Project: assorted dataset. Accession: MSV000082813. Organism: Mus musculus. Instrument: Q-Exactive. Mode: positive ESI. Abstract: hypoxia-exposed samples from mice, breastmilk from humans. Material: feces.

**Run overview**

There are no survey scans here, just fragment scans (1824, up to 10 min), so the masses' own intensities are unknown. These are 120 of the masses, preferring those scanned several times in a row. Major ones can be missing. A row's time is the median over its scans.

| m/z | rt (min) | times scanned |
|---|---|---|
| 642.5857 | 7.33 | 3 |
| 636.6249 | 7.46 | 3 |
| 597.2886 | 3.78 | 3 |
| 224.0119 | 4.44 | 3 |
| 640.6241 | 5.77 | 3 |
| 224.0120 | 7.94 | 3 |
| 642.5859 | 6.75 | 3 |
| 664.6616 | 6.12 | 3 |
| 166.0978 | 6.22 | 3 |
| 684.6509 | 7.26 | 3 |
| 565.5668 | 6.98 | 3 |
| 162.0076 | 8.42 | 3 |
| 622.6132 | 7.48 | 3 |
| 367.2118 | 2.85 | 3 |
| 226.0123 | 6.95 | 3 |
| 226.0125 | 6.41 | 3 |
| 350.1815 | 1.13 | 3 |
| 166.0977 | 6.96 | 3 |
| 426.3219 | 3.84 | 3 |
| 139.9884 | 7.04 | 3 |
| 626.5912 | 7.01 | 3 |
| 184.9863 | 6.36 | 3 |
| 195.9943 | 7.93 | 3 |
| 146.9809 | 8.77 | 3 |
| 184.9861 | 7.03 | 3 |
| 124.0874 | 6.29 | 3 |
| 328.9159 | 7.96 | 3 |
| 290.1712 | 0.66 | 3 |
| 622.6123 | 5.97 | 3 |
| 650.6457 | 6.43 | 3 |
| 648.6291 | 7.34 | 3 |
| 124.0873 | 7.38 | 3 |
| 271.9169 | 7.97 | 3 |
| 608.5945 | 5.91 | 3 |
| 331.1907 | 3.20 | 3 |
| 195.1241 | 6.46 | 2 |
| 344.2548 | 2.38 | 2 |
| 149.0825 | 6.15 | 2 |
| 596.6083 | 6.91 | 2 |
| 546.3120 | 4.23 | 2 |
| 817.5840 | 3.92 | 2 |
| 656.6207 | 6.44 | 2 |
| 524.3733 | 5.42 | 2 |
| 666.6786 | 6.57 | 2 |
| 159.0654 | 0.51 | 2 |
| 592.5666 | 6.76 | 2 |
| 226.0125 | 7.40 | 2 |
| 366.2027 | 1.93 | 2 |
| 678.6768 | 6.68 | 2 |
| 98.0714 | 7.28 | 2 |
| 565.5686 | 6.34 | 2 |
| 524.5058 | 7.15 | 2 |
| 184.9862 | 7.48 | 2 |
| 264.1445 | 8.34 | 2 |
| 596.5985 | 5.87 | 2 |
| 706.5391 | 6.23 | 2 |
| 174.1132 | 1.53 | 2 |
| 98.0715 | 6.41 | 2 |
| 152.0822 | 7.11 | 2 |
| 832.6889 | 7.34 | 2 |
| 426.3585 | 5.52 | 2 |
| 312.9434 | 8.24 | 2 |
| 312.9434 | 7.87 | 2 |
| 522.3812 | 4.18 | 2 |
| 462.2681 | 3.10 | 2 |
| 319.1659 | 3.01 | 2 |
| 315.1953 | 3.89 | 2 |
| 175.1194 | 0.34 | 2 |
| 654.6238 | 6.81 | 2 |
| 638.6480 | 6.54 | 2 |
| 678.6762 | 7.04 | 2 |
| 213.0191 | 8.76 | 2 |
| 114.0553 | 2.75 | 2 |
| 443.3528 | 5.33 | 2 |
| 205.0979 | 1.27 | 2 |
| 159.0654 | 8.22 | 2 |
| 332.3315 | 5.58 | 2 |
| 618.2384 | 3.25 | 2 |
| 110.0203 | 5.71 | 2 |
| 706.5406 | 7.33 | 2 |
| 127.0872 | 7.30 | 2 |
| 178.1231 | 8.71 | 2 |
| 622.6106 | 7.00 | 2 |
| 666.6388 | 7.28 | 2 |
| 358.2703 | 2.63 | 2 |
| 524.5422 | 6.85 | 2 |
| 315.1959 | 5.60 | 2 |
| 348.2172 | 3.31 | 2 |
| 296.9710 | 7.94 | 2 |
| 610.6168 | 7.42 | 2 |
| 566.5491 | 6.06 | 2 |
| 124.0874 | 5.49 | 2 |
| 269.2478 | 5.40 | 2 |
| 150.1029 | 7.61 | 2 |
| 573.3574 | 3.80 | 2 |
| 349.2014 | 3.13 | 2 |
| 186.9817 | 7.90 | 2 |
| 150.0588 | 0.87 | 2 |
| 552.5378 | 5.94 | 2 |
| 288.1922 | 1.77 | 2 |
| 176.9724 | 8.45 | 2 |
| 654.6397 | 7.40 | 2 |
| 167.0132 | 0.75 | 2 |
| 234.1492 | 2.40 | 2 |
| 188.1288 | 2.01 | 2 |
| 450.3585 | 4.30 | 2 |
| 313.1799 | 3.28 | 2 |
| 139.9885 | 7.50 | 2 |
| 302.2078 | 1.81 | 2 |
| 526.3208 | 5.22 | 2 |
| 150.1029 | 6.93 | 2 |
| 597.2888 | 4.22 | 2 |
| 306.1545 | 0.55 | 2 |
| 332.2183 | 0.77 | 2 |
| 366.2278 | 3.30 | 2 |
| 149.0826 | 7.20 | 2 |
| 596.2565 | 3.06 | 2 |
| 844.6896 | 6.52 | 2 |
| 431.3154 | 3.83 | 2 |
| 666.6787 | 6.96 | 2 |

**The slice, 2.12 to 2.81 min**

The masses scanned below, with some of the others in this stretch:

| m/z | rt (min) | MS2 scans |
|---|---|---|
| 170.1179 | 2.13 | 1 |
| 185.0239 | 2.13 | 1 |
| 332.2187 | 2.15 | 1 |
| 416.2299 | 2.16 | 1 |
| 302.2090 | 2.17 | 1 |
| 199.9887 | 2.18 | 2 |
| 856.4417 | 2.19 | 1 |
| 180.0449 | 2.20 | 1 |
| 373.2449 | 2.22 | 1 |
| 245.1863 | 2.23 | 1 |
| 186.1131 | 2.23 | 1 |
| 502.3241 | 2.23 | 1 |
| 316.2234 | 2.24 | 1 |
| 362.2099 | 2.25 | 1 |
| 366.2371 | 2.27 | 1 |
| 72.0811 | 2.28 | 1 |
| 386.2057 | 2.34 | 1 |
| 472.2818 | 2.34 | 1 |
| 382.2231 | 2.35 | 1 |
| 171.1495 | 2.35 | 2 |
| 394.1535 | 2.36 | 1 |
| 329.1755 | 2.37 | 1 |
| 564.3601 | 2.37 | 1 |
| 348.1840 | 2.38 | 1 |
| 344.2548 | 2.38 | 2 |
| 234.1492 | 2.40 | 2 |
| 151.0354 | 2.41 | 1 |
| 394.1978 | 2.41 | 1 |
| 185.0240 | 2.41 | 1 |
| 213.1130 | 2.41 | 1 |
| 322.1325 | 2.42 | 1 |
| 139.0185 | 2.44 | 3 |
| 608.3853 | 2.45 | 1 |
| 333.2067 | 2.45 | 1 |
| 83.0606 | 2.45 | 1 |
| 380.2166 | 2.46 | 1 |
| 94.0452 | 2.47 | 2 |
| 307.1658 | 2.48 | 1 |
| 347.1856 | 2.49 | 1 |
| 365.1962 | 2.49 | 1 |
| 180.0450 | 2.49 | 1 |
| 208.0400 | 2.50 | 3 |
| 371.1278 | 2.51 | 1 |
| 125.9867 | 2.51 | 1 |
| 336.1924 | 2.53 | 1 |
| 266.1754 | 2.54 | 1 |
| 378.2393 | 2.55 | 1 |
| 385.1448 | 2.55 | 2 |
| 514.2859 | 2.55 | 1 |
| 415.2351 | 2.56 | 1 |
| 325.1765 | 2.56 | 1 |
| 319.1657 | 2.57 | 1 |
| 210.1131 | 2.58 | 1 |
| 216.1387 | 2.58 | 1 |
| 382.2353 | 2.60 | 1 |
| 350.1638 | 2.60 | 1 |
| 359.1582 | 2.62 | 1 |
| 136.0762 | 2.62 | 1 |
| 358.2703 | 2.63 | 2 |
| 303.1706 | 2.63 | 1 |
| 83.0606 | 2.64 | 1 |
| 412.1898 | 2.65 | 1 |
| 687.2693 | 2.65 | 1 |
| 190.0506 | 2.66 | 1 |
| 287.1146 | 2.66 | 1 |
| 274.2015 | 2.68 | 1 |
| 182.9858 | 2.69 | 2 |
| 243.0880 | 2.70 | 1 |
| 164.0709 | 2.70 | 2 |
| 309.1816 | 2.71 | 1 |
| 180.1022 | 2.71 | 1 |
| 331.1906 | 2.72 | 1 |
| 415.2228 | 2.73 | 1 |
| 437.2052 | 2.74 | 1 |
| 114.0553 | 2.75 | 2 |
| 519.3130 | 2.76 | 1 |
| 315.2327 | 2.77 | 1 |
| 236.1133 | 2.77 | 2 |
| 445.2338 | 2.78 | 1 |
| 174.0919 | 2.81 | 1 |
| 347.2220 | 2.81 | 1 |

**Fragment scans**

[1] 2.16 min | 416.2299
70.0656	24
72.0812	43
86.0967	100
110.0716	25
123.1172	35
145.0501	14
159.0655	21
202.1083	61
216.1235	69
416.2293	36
Ranked ion formulas (unconfirmed): C21H30N5O4+, score 0.28. Fragments with one fitting formula: 145.0501 C6H9O4+, 123.1172 C9H15+, 110.0716 C5H8N3+, 86.0967 C5H12N+, 72.0812 C4H10N+, 70.0656 C4H8N+.

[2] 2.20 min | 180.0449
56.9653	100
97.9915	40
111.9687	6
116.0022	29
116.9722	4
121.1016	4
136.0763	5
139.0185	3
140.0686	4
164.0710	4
Likely calcium adduct ion: CaC6H10N3O+. Confidence 0.52.

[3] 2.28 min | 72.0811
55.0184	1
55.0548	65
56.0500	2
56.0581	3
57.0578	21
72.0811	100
Ion formula probably C4H10N+. May be an in-source fragment. Confidence 0.87.
Peak assignments: 72.0811 C4H10N+ (precursor) | 55.0548 C4H7+

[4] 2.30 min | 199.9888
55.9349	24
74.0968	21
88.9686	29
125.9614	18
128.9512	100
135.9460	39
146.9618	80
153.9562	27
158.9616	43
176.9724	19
Reads as inorganic or metal-containing ion. Confidence 0.80.

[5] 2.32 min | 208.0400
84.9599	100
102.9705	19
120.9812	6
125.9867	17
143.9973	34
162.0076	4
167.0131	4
Likely calcium adduct ion: CaC7H10N3O2+. Confidence 0.80.

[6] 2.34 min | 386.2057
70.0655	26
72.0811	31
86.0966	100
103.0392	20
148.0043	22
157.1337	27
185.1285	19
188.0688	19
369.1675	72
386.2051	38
Ion C19H29N3NaO4+, likely [M+Na]+ of C19H29N3O4; structure open. This ion alone may not settle the call. Confidence 0.86.
Peak assignments: 386.2051 C19H29N3NaO4+ (precursor) | 188.0688 C9H11NNaO2+ | 185.1285 C9H17N2O2+ | 157.1337 C8H17N2O+ | 103.0392 C4H7O3+ | 86.0966 C5H12N+ | 72.0811 C4H10N+ | 70.0655 C4H8N+

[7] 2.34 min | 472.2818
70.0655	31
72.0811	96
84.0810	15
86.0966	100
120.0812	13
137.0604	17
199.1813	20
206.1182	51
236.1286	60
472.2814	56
Ion C26H38N3O5+, likely [M+H]+ of C26H37N3O5; structure open. Confidence 0.88. Likely class: Phenols. A better scan would help confirm this.
Peak assignments: 472.2814 C26H38N3O5+ (precursor) | 236.1286 C13H18NO3+ | 206.1182 C12H16NO2+ | 199.1813 C11H23N2O+ | 137.0604 C8H9O2+ | 120.0812 C8H10N+ | 86.0966 C5H12N+ | 84.0810 C5H10N+ | 72.0811 C4H10N+ | 70.0655 C4H8N+
Candidates for C26H37N3O5 [M+H]+, with the chance of each: COc1cc(CCC(=O)NCCCN(CCCCN)C(=O)CCc2ccc(O)cc2)ccc1O (in silico), p=0.11 | COc1cc(CCC(=O)N(CCCCN)CCCNC(=O)CCc2ccc(O)cc2)ccc1O (in silico), p=0.04 | something else, p=0.85

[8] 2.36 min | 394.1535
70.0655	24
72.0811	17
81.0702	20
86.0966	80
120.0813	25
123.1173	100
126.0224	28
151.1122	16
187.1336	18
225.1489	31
Fragments with one fitting formula: 151.1122 C10H15O+, 123.1173 C9H15+, 120.0813 C8H10N+, 86.0966 C5H12N+, 81.0702 C6H9+, 72.0811 C4H10N+, 70.0655 C4H8N+.

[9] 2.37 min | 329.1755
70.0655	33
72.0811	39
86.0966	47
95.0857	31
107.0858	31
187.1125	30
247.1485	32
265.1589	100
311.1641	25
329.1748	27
Neutral losses: CH2O2 + H2O to 265.1589. Fragments with one fitting formula: 107.0858 C8H11+, 95.0857 C7H11+, 86.0966 C5H12N+, 72.0811 C4H10N+, 70.0655 C4H8N+.

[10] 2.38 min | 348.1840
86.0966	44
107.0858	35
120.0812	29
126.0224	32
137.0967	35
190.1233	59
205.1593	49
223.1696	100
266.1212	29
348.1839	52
Ranked ion formulas (unconfirmed): C16H30NO5S+, score 0.25. Fragments with one fitting formula: 137.0967 C9H13O+, 120.0812 C8H10N+, 107.0858 C8H11+, 86.0966 C5H12N+.

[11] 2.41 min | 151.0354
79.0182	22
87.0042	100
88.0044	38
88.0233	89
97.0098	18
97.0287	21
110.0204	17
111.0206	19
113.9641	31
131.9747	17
Fragments with one fitting formula: 97.0287 C5H5O2+.

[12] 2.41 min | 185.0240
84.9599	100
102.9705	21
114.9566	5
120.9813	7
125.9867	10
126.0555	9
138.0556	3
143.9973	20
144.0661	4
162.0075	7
Likely calcium adduct ion: CaC5H9N2O3+. Confidence 0.68.

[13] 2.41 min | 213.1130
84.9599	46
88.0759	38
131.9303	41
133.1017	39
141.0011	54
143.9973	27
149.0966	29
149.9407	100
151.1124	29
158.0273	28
Neutral losses: CH2O2 + H2O to 149.0966. Fragments with one fitting formula: 151.1124 C10H15O+, 149.0966 C10H13O+, 133.1017 C10H13+, 88.0759 C4H10NO+.

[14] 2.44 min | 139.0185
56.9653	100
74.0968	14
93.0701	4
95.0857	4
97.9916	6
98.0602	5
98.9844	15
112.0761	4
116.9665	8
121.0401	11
Reads as inorganic or metal-containing ion. A better scan would help confirm this. Confidence 0.78.

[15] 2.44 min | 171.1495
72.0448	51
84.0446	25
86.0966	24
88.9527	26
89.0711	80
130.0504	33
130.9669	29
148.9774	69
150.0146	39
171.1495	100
Tentatively 3-Cyclohexyl-1,1-dimethylurea, CN(C)C(=O)NC1CCCCC1 (C9H18N2O, [M+H]+).

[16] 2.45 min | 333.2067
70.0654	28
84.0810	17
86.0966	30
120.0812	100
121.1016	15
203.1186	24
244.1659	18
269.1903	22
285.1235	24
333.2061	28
Neutral losses: CH2O2 + H2O to 269.1903. Fragments with one fitting formula: 121.1016 C9H13+, 120.0812 C8H10N+, 86.0966 C5H12N+, 84.0810 C5H10N+, 70.0654 C4H8N+.

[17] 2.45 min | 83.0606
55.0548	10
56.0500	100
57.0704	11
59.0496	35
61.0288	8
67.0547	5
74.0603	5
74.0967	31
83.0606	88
Tentatively Fomepizole, Cc1cn[nH]c1 (C4H6N2, [M+H]+). Confidence 0.63.
Peak assignments: 83.0606 C4H7N2+ (precursor) | 56.0500 C3H6N+
Candidates for C4H6N2 [M+H]+, with the chance of each: Fomepizole, Cc1cn[nH]c1, p=0.63 | 4-methylimidazole, Cc1cnc[nH]1, p=0.06 | something else, p=0.31

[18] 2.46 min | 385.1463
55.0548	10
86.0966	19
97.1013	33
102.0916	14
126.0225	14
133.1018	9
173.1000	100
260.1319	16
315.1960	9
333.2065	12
Ranked ion formulas (unconfirmed): C16H26N4O3PS+, score 0.10. Fragments with one fitting formula: 133.1018 C10H13+, 102.0916 C5H12NO+, 97.1013 C7H13+, 86.0966 C5H12N+, 55.0548 C4H7+.

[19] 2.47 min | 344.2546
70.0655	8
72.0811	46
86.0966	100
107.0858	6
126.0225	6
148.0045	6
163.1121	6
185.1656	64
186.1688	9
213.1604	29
Ion C17H34N3O4+, likely [M+H]+ of C17H33N3O4; structure open. Confidence 0.96.
Peak assignments: 213.1604 C11H21N2O2+ | 185.1656 C10H21N2O+ | 163.1121 C11H15O+ | 107.0858 C8H11+ | 86.0966 C5H12N+ | 72.0811 C4H10N+ | 70.0655 C4H8N+
Candidates for C17H33N3O4 [M+H]+, with the chance of each: Val-Ile-Ile, CCC(C)C(NC(=O)C(NC(=O)C(N)C(C)C)C(C)CC)C(=O)O, p=0.06 | Val-Ile-Leu, CCC(C)C(NC(=O)C(N)C(C)C)C(=O)NC(CC(C)C)C(=O)O, p=0.04 | Val-Leu-Ile, CCC(C)C(NC(=O)C(CC(C)C)NC(=O)C(N)C(C)C)C(=O)O, p=0.03 | something else, p=0.87

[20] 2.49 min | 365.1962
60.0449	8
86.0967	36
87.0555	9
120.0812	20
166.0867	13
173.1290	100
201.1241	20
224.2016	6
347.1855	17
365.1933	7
Neutral losses: H2O to 347.1855. Fragments with one fitting formula: 173.1290 C8H17N2O2+, 120.0812 C8H10N+, 87.0555 C3H7N2O+, 86.0967 C5H12N+, 60.0449 C2H6NO+.

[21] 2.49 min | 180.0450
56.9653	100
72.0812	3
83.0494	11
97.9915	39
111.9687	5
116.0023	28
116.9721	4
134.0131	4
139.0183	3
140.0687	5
Likely calcium adduct ion: CaC6H10N3O+. Confidence 0.52.

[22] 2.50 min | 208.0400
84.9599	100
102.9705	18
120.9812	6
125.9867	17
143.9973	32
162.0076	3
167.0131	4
Likely calcium adduct ion: CaC7H10N3O2+. Confidence 0.80.

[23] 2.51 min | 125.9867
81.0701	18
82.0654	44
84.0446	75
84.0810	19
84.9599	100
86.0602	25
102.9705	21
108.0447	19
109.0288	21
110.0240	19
Unassigned.

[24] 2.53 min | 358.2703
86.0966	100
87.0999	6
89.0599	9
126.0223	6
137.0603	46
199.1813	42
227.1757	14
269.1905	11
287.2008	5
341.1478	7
Ion C18H36N3O4+, likely [M+H]+ of C18H35N3O4; structure open. Confidence 0.96.
Peak assignments: 227.1757 C12H23N2O2+ | 199.1813 C11H23N2O+ | 137.0603 C8H9O2+ | 86.0966 C5H12N+
Candidates for C18H35N3O4 [M+H]+, with the chance of each: Leu-leu-leu, CC(C)CC(N)C(=O)NC(CC(C)C)C(=O)NC(CC(C)C)C(=O)O, p=0.12 | Leu-Leu-Ile, CCC(C)C(NC(=O)C(CC(C)C)NC(=O)C(N)CC(C)C)C(=O)O, p=0.05 | Ile-Ile-Ile, CCC(C)C(N)C(=O)NC(C(=O)NC(C(=O)O)C(C)CC)C(C)CC, p=0.04 | Leu-Ile-Leu, CCC(C)C(NC(=O)C(N)CC(C)C)C(=O)NC(CC(C)C)C(=O)O, p=0.04 | Ile-Ile-Leu, CCC(C)C(N)C(=O)NC(C(=O)NC(CC(C)C)C(=O)O)C(C)CC, p=0.03 | something else, p=0.72

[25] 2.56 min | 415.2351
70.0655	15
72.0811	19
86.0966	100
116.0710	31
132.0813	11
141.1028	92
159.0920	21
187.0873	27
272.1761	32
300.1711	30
[M+H]+ of C22H30N4O4; a weak lead is CC(C)CC(N)C(=O)NC(Cc1c[nH]c2ccccc12)C(=O)N1CCCC1C(=O)O or something close to it. Confidence 0.52.
Peak assignments: 300.1711 C17H22N3O2+ | 272.1761 C16H22N3O+ | 187.0873 C11H11N2O+ | 159.0920 C10H11N2+ | 141.1028 C7H13N2O+ | 132.0813 C9H10N+ | 116.0710 C5H10NO2+ | 86.0966 C5H12N+ | 72.0811 C4H10N+ | 70.0655 C4H8N+
Candidates for C22H30N4O4 [M+H]+, with the chance of each: CC(C)CC(N)C(=O)NC(Cc1c[nH]c2ccccc12)C(=O)N1CCCC1C(=O)O, p=0.35 | CCC(C)C(N)C(=O)NC(Cc1c[nH]c2ccccc12)C(=O)N1CCCC1C(=O)O, p=0.06 | CCC(C)C(NC(=O)C(N)Cc1c[nH]c2ccccc12)C(=O)N1CCCC1C(=O)O, p=0.03 | something else, p=0.56

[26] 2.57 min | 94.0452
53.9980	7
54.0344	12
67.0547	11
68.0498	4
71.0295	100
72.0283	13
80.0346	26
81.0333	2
Not annotated.

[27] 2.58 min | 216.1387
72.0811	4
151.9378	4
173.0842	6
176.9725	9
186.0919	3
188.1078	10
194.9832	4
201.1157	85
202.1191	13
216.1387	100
Ion C14H18NO+, likely [M+H]+ of C14H17NO; structure open. Confidence 0.88.
Peak assignments: 216.1387 C14H18NO+ (precursor) | 201.1157 C13H15NO+• | 188.1078 C12H14NO+ | 72.0811 C4H10N+
Candidates for C14H17NO [M+H]+, with the chance of each: 6-methoxy-4a-methyl-1,2,3,4-tetrahydrocarbazole, COc1ccc2c(c1)C1(C)CCCCC1=N2, p=0.06 | 7-methoxy-9-methyl-1,2,3,4-tetrahydrocarbazole, COc1ccc2c3c(n(C)c2c1)CCCC3, p=0.05 | 8-methoxy-5-methyl-2,3,4,9-tetrahydro-1H-carbazole, COc1ccc(C)c2c3c([nH]c12)CCCC3, p=0.05 | COc1cc2c3c(c1)c(C)c(C)n3CCC2, p=0.04 | 8-methoxy-9-methyl-1,2,3,4-tetrahydrocarbazole, COc1cccc2c3c(n(C)c12)CCCC3, p=0.04 | something else, p=0.76

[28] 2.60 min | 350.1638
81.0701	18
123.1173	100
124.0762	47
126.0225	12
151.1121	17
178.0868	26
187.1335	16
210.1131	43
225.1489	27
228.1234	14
Ranked ion formulas (unconfirmed): C15H28NO6S+, score 0.80; C17H25N3O3P+, score 0.08. Top candidate: [M+H]+ of C15H27NO6S. Assuming C15H28NO6S+: assigned product ions: 228.1234 C11H18NO4+, 225.1489 C13H21O3+, 210.1131 C11H16NO3+, 187.1335 C10H19O3+, 178.0868 C10H12NO2+, 151.1121 C10H15O+, 126.0225 C2H8NO3S+, 124.0762 C7H10NO+, 123.1173 C9H15+, 81.0701 C6H9+.

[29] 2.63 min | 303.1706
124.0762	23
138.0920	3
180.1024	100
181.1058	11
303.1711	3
Ion formula probably C17H23N2O3+. Confidence 0.53.
Peak assignments: 303.1711 C17H23N2O3+ (precursor) | 180.1024 C10H14NO2+ | 124.0762 C7H10NO+

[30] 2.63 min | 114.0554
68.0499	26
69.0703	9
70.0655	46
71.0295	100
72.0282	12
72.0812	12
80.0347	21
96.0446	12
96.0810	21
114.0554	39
Ion formula probably C5H8NO2+. The call may need more than this one scan.

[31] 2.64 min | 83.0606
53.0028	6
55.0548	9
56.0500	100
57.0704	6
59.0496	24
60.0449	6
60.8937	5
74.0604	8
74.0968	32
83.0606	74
Tentatively Fomepizole, Cc1cn[nH]c1 (C4H6N2, [M+H]+). Confidence 0.62.
Peak assignments: 83.0606 C4H7N2+ (precursor) | 56.0500 C3H6N+
Candidates for C4H6N2 [M+H]+, with the chance of each: Fomepizole, Cc1cn[nH]c1, p=0.62 | 4-methylimidazole, Cc1cnc[nH]1, p=0.06 | something else, p=0.32

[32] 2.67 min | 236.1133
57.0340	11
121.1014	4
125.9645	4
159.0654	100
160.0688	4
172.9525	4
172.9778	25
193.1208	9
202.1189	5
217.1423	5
[M+NH4]+ of C9H14O6, probably triacetin, CC(=O)OCC(COC(C)=O)OC(C)=O. Confidence 0.79.
Peak assignments: 159.0654 C7H11O4+ | 57.0340 C3H5O+
Candidates for C9H14O6 [M+NH4]+, with the chance of each: triacetin, CC(=O)OCC(COC(C)=O)OC(C)=O, p=0.79 | 1,1-diacetyloxypropan-2-yl acetate, CC(=O)OC(C)C(OC(C)=O)OC(C)=O, p=0.04 | something else, p=0.17

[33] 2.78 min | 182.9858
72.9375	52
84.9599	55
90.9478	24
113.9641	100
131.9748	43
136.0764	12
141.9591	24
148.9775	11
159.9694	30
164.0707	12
Reads as inorganic or metal-containing ion. Confidence 0.80.

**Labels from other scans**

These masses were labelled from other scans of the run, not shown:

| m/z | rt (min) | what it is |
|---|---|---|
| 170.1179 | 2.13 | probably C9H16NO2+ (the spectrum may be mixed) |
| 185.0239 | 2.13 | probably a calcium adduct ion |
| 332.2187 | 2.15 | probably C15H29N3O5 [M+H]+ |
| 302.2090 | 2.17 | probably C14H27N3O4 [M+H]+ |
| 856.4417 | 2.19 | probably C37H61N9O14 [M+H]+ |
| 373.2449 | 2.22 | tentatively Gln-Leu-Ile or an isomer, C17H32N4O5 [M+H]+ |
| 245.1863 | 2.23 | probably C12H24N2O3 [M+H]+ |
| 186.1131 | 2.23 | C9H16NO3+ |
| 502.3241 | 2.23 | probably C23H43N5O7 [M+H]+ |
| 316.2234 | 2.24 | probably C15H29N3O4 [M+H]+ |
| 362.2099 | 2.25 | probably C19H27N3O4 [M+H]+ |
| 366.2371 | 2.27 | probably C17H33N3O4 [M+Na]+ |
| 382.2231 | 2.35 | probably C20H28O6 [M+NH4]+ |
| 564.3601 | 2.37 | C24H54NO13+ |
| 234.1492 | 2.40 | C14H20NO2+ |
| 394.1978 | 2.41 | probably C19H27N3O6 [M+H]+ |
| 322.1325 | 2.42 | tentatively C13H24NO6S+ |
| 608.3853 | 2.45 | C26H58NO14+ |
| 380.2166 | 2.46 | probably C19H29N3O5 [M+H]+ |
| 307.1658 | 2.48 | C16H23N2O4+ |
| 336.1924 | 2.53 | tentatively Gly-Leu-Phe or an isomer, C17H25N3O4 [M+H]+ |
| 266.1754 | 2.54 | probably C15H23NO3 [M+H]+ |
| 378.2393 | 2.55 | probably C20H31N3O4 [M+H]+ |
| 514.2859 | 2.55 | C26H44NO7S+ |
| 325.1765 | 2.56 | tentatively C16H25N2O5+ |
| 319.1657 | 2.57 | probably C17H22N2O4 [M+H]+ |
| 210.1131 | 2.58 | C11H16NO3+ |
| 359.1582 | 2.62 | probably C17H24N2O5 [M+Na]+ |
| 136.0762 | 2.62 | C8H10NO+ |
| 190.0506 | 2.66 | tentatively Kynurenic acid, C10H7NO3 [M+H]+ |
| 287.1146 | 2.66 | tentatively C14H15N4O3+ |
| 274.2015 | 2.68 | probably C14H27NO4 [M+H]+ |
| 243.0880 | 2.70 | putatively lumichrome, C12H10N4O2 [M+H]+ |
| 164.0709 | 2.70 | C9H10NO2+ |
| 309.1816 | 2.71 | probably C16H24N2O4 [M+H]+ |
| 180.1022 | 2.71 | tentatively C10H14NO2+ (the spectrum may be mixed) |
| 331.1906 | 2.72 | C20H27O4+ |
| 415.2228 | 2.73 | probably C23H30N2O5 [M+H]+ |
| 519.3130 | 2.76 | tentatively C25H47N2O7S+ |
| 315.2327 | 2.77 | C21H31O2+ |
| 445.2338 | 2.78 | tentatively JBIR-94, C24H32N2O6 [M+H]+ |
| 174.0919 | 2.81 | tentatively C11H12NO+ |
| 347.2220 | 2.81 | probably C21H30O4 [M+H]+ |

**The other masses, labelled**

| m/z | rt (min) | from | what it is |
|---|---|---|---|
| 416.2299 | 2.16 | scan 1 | unlabelled |
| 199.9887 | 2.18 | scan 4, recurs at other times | probably an inorganic or metal-containing ion (perhaps background, or a peak's tail) |
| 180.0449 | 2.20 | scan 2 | probably a calcium adduct ion |
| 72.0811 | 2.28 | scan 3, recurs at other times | tentatively C4H10N+ (perhaps background, or a peak's tail) |
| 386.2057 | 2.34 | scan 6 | probably C19H29N3O4 [M+Na]+ |
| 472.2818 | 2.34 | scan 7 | probably C26H37N3O5 [M+H]+ |
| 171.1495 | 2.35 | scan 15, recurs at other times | tentatively 3-Cyclohexyl-1,1-dimethylurea, C9H18N2O [M+H]+ (perhaps background, or a peak's tail) |
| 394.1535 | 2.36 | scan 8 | unlabelled |
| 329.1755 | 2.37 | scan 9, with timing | probably [M+H-2H2O]+ of the molecule that gives 382.2231 (C20H28O6) |
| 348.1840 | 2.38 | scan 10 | unlabelled |
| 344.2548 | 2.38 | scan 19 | probably C17H33N3O4 [M+H]+ |
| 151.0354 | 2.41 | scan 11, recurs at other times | unlabelled (perhaps background, or a peak's tail) |
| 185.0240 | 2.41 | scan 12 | probably a calcium adduct ion |
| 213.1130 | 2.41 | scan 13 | unlabelled |
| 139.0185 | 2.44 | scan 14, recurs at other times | probably an inorganic or metal-containing ion (perhaps background, or a peak's tail) |
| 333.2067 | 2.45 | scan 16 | unlabelled |
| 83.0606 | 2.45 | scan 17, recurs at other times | tentatively Fomepizole, C4H6N2 [M+H]+ (perhaps background, or a peak's tail) |
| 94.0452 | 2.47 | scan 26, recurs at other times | unlabelled (perhaps background, or a peak's tail) |
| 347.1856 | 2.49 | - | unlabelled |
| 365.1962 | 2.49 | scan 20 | unlabelled |
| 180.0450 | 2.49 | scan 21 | probably a calcium adduct ion |
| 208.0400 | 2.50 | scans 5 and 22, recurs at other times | probably a calcium adduct ion (perhaps background, or a peak's tail) |
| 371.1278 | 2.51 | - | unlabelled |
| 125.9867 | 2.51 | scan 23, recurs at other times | unlabelled (perhaps background, or a peak's tail) |
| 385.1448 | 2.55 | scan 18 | unlabelled |
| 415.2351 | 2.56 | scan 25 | tentatively CC(C)CC(N)C(=O)NC(Cc1c[nH]c2ccccc12)C(=O)N1CCCC1C(=O)O or an isomer, C22H30N4O4 [M+H]+ |
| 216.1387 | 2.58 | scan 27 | probably C14H17NO [M+H]+ |
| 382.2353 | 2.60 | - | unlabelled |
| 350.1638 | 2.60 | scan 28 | unlabelled |
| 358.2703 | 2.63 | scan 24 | probably C18H35N3O4 [M+H]+ |
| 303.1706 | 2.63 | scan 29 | tentatively C17H23N2O3+ |
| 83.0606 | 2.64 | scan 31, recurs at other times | tentatively Fomepizole, C4H6N2 [M+H]+ (perhaps background, or a peak's tail) |
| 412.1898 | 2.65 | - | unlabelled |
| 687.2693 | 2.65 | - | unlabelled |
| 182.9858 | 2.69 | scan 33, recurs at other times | probably an inorganic or metal-containing ion (perhaps background, or a peak's tail) |
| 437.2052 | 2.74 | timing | probably [M+Na]+ of the molecule that gives 415.2228 (C23H30N2O5) |
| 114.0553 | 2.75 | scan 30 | tentatively C5H8NO2+ |
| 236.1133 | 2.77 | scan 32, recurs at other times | likely triacetin, C9H14O6 [M+NH4]+ (perhaps background, or a peak's tail) |

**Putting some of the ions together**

- At 2.35 min, 2 masses probably come from one molecule, C20H28O6: 382.2231 [M+NH4]+ and 329.1755 [M+H-2H2O]+.
- At 2.73 min, 2 masses probably come from one molecule, C23H30N2O5: 415.2228 [M+H]+ and 437.2052 [M+Na]+.